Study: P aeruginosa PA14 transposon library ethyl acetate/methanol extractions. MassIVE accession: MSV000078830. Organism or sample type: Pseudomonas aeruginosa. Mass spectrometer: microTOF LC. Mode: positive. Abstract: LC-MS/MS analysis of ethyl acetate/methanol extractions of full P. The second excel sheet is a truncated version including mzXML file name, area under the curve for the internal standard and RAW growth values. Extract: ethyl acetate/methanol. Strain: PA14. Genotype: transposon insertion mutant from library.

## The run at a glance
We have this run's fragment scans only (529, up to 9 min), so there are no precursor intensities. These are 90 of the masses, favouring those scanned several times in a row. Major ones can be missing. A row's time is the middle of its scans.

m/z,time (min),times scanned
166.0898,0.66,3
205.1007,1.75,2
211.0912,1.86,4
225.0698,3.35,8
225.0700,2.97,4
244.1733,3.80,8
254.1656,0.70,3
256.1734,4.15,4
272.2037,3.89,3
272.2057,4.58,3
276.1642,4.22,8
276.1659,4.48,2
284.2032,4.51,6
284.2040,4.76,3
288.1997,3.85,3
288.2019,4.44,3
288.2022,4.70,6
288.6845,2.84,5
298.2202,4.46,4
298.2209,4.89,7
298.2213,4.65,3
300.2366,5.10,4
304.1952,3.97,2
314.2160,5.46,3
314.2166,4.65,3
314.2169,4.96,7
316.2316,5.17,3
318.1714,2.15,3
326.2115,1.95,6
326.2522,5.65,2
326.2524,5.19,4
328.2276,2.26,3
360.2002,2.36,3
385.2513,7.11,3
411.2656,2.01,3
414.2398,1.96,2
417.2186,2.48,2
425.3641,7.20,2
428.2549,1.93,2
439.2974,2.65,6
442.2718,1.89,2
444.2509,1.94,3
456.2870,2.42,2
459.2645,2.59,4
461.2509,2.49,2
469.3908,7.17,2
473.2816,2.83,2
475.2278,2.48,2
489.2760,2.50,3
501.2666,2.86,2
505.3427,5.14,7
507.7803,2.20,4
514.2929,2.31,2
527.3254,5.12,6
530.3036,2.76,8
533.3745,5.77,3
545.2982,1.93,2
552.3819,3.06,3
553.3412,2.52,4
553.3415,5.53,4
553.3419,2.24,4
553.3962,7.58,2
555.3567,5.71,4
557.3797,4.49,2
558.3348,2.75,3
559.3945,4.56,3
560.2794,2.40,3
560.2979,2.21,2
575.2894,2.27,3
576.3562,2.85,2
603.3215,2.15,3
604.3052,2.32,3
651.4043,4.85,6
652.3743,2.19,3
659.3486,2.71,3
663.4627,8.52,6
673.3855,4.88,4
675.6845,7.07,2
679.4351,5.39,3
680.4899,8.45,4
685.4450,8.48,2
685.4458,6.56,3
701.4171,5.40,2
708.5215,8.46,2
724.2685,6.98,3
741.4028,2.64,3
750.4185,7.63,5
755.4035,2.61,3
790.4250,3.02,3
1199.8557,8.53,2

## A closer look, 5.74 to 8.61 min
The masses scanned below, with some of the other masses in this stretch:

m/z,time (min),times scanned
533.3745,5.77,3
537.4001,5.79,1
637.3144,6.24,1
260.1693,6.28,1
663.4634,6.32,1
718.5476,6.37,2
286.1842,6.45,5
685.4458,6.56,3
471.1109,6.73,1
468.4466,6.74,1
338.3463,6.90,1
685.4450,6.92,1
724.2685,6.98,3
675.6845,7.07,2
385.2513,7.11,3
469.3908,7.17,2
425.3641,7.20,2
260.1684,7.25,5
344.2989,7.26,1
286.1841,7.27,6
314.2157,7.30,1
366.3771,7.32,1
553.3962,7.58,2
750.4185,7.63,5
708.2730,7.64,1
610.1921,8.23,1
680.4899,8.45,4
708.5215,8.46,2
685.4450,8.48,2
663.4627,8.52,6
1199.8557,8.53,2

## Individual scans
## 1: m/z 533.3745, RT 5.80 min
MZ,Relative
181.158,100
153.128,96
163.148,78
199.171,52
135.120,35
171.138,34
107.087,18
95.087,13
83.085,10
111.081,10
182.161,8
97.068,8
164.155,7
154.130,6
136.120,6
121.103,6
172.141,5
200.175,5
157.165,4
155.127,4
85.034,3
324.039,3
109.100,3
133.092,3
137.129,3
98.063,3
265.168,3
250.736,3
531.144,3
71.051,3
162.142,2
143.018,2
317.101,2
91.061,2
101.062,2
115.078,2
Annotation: Likely formula C28H52O9 ([M+H]+, ion C28H53O9+). Confidence 0.98. Class: Fatty Acyls.
Peak formulas, by exact mass: 83.085: C6H11+ | 95.087: C7H11+ | 107.087: C8H11+ | 111.081: C7H11O+ | 121.103: C9H13+ | 153.128: C10H17O+ | 163.148: C12H19+ | 171.138: C10H19O2+ | 181.158: C12H21O+ | 199.171: C12H23O2+

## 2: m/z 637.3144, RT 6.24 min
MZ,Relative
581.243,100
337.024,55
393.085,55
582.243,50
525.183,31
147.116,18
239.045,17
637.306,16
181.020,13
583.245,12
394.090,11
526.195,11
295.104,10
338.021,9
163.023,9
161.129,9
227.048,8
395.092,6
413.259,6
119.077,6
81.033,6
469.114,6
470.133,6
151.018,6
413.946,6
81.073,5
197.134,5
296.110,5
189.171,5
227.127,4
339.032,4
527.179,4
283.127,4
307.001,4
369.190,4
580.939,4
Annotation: Tentative composition C33H51O8P2+. Confidence 0.58.
Chance of each structure for C33H50O8P2 [M+H]+: CC(C)(C)c1ccc(OP2(=O)OCC3(CO2)COP(=O)(Oc2ccc(C(C)(C)C)cc2C(C)(C)C)OC3)c(C(C)(C)C)c1: 0.47 | not listed: 0.53
Peak formulas, by exact mass: 81.033: C5H5O+ | 147.116: C11H15+ | 197.134: C15H17+ | 227.127: C12H19O4+ | 393.085: C15H23O8P2+ | 469.114: C21H27O8P2+ | 525.183: C25H35O8P2+ | 581.243: C29H43O8P2+ (loss of C4H8) | 637.306: precursor

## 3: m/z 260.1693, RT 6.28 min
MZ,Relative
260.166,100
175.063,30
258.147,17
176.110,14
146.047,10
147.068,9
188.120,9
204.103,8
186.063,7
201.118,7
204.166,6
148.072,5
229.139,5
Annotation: Likely calcium adduct ion: CaC15H26N+. This scan alone may not settle the call. Confidence 0.77.

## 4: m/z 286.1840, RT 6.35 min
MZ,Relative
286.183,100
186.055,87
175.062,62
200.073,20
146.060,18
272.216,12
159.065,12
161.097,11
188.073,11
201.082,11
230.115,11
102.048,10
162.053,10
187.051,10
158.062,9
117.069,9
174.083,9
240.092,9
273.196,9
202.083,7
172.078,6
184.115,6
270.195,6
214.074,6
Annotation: Likely formula C18H23NO2 ([M+H]+, ion C18H24NO2+). This scan alone may not settle the call. Confidence 0.74.
Chance of each structure for C18H23NO2 [M+H]+: 1-hydroxy-2-(non-1-en-1-yl)quinolin-4-one, CCCCCCCC=Cc1cc(=O)c2ccccc2n1O: 0.27 | CCCCCCCC=Cc1[nH]c2ccccc2c(=O)c1O (in silico): 0.05 | not listed: 0.68
Peak formulas, by exact mass: 117.069: C9H9+ | 146.060: C9H8NO+ | 158.062: C10H8NO+ | 161.097: C11H13O+ | 162.053: C9H8NO2+ | 186.055: C11H8NO2+ | 200.073: C12H10NO2+ (loss of C6H14) | 230.115: C14H16NO2+ (loss of C4H8) | 286.183: precursor

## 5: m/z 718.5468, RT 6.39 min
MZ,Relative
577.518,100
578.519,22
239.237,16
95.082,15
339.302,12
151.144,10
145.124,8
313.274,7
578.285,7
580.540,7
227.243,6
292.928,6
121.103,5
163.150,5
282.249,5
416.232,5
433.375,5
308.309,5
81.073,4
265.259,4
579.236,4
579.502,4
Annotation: Tentative composition C39H77NO8P+. This scan alone may not settle the call. Confidence 0.72.
Peak formulas, by exact mass: 121.103: C9H13+ | 239.237: C16H31O+ | 313.274: C19H37O3+ | 339.302: C25H39+ | 577.518: C37H69O4+ | 579.502: C36H67O5+

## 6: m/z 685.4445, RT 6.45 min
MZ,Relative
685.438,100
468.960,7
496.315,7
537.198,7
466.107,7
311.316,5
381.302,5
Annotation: The ion is C42H63NaO4P+. This ion alone may not settle the call.

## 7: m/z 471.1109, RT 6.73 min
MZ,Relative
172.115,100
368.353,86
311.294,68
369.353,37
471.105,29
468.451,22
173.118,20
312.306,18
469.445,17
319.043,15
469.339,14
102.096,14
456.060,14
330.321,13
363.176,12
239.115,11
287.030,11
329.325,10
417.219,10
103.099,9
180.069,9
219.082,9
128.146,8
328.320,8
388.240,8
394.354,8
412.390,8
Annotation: Tentative composition C26H16N4NaO4+. This ion alone may not settle the call. Much of the strong signal is not assigned to this ion.

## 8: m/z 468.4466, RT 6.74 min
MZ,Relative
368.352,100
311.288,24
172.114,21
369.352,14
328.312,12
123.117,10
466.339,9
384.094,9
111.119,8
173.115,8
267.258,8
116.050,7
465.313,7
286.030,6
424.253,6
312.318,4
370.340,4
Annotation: [M+H]+ of C29H57NO3; a weak lead is CCCCCCCCCCCCCCCCCC(=O)OCCN1C(C)(C)CC(O)CC1(C)C or something close to it. Confidence 0.66. Class: Fatty Acyls. This scan alone may not settle the call.
Peak formulas, by exact mass: 123.117: C9H15+ | 368.352: C23H46NO2+ | 369.352: C27H45+

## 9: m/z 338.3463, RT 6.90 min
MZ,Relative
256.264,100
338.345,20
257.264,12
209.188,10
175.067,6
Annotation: Tentative composition C22H44NO+. This scan alone may not settle the call. Confidence 0.53.
Chance of each structure for C22H43NO [M+H]+: N-cyclohexylhexadecanamide, CCCCCCCCCCCCCCCC(=O)NC1CCCCC1: 0.33 | not listed: 0.67
Peak formulas, by exact mass: 209.188: C14H25O+ | 256.264: C16H34NO+ (loss of C6H10) | 338.345: precursor

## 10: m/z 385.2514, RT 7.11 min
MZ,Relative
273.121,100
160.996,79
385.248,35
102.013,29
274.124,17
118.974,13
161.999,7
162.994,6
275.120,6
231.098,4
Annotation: Likely formula C19H36N4S2 ([M+H]+, ion C19H37N4S2+). Confidence 0.71.
Chance of each structure for C19H36N4S2 [M+H]+: 6-(dioctylamino)-1H-1,3,5-triazine-2,4-dithione, CCCCCCCCN(CCCCCCCC)c1nc(=S)[nH]c(=S)[nH]1: 0.10 | 6-[bis(2-ethylhexyl)amino]-1H-1,3,5-triazine-2,4-dithione, CCCCC(CC)CN(CC(CC)CCCC)c1nc(=S)[nH]c(=S)[nH]1: 0.06 | not listed: 0.84
Peak formulas, by exact mass: 118.974: C2H3N2S2+ | 231.098: C10H19N2S2+ | 273.121: C11H21N4S2+ | 385.248: precursor

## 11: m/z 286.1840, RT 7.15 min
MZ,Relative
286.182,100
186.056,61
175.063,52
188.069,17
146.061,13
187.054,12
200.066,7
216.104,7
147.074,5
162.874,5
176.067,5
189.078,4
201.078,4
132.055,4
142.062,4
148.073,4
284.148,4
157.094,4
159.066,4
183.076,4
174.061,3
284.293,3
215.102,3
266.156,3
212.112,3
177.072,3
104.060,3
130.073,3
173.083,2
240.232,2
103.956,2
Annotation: Likely calcium adduct ion: CaC15H29NNa+. Confidence 0.79.

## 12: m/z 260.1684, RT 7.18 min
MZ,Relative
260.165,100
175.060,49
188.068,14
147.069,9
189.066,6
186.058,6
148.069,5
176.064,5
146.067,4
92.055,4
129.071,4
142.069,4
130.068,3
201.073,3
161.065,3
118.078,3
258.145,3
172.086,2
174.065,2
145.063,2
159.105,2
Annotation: Likely calcium adduct ion: CaC15H26N+. This scan alone may not settle the call. Confidence 0.69.

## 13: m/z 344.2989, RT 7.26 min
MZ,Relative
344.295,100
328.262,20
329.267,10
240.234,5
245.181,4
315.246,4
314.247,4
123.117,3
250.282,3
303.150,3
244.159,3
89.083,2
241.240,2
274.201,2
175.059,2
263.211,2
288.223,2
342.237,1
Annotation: Tentative composition C23H38NO+. This scan alone may not settle the call. Confidence 0.59.
Peak formulas, by exact mass: 123.117: C9H15+ | 240.234: C15H30NO+ | 314.247: C21H32NO+ (loss of C2H6) | 328.262: C22H34NO+ (loss of CH4) | 344.295: precursor

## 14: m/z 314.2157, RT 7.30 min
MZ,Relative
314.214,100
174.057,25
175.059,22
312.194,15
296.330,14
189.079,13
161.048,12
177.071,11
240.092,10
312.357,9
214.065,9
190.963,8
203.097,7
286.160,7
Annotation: Tentative composition C20H28NO2+. This scan alone may not settle the call.

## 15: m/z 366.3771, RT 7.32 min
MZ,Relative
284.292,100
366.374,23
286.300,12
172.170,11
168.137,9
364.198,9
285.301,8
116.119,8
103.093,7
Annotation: Likely formula C24H47NO ([M+H]+, ion C24H48NO+). Confidence 0.79.
Chance of each structure for C24H47NO [M+H]+: N-cyclohexyloctadecanamide, CCCCCCCCCCCCCCCCCC(=O)NC1CCCCC1: 0.48 | not listed: 0.52
Peak formulas, by exact mass: 168.137: C10H18NO+ | 172.170: C10H22NO+ | 284.292: C18H38NO+ (loss of C6H10) | 366.374: precursor

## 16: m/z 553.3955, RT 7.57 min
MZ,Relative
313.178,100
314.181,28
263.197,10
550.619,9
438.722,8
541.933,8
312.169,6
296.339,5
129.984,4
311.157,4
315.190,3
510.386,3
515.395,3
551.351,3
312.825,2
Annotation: Tentative composition C30H58NaO5S+. This scan alone may not settle the call. Confidence 0.68.
Chance of each structure for C30H58O5S [M+Na]+: Didodecyl 3,3'-sulphinylbispropionate, CCCCCCCCCCCCOC(=O)CC[S+]([O-])CCC(=O)OCCCCCCCCCCCC: 0.24 | not listed: 0.76
Peak formulas, by exact mass: 263.197: C15H28NaO2+ | 313.178: C15H30NaO3S+

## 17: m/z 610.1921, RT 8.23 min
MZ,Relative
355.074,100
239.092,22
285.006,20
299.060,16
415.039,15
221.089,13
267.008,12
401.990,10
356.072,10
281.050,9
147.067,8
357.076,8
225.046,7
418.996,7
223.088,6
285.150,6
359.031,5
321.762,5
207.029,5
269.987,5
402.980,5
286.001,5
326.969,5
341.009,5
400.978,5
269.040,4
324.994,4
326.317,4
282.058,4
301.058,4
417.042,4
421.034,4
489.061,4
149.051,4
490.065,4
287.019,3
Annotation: Likely siloxane background ion. This scan alone may not settle the call. Confidence 0.86.

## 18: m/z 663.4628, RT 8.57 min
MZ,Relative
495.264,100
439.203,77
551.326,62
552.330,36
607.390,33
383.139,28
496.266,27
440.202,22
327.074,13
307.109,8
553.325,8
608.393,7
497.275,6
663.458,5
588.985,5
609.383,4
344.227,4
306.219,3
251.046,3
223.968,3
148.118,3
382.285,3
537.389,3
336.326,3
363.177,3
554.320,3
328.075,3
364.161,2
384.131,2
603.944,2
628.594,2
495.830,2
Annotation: [M+H]+ of C42H63O4P, probably Tris(2,4-di-tert-butylphenyl)phosphate, CC(C)(C)c1ccc(OP(=O)(Oc2ccc(C(C)(C)C)cc2C(C)(C)C)Oc2ccc(C(C)(C)C)cc2C(C)(C)C)c(C(C)(C)C)c1. Confidence 0.83. Class: Organic phosphoric acids and derivatives.
Chance of each structure for C42H63O4P [M+H]+: Tris(2,4-di-tert-butylphenyl)phosphate, CC(C)(C)c1ccc(OP(=O)(Oc2ccc(C(C)(C)C)cc2C(C)(C)C)Oc2ccc(C(C)(C)C)cc2C(C)(C)C)c(C(C)(C)C)c1: 0.83 | not listed: 0.17
Peak formulas, by exact mass: 383.139: C22H24O4P+ | 439.203: C26H32O4P+ | 495.264: C30H40O4P+ | 551.326: C34H48O4P+ | 607.390: C38H56O4P+ (loss of C4H8) | 663.458: precursor

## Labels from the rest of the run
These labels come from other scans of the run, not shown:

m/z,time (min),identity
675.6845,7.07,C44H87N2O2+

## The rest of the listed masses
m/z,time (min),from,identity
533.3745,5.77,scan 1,probably C28H52O9 [M+H]+
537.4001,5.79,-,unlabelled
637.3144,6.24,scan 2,tentatively C33H51O8P2+
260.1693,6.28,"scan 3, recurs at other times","probably a calcium adduct ion (perhaps background, or a peak's tail)"
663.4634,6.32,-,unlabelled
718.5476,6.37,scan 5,tentatively C39H77NO8P+
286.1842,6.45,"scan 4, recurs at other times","probably C18H23NO2 [M+H]+ (perhaps background, or a peak's tail)"
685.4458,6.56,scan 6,probably C42H63NaO4P+
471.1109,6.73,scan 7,tentatively C26H16N4NaO4+ (the spectrum may be mixed)
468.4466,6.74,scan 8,"tentatively CCCCCCCCCCCCCCCCCC(=O)OCCN1C(C)(C)CC(O)CC1(C)C or an isomer, C29H57NO3 [M+H]+, usually a lab contaminant"
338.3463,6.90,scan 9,tentatively C22H44NO+
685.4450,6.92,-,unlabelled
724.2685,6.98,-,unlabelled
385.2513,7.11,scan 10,probably C19H36N4S2 [M+H]+
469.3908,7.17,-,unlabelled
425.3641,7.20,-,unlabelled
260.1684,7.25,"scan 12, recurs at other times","probably a calcium adduct ion (perhaps background, or a peak's tail)"
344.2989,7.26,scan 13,tentatively C23H38NO+
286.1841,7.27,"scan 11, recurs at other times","probably a calcium adduct ion (perhaps background, or a peak's tail)"
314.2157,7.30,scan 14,tentatively C20H28NO2+
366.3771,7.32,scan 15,probably C24H47NO [M+H]+
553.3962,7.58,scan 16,tentatively C30H58NaO5S+
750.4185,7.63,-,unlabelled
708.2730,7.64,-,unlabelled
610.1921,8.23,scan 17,probably a siloxane background ion
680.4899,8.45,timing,"probably [M+NH4]+ of the molecule that gives 663.4627 (likely Tris(2,4-di-tert-butylphenyl)phosphate), usually a lab contaminant"
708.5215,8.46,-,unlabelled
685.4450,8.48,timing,"probably [M+Na]+ of the molecule that gives 663.4627 (likely Tris(2,4-di-tert-butylphenyl)phosphate), usually a lab contaminant"
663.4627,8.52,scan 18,"likely Tris(2,4-di-tert-butylphenyl)phosphate, C42H63O4P [M+H]+, usually a lab contaminant"
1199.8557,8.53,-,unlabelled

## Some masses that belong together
- At 8.52 min, 3 masses probably come from one molecule, likely Tris(2,4-di-tert-butylphenyl)phosphate (C42H63O4P), usually a lab contaminant: 663.4627 [M+H]+, 685.4450 [M+Na]+ and 680.4899 [M+NH4]+.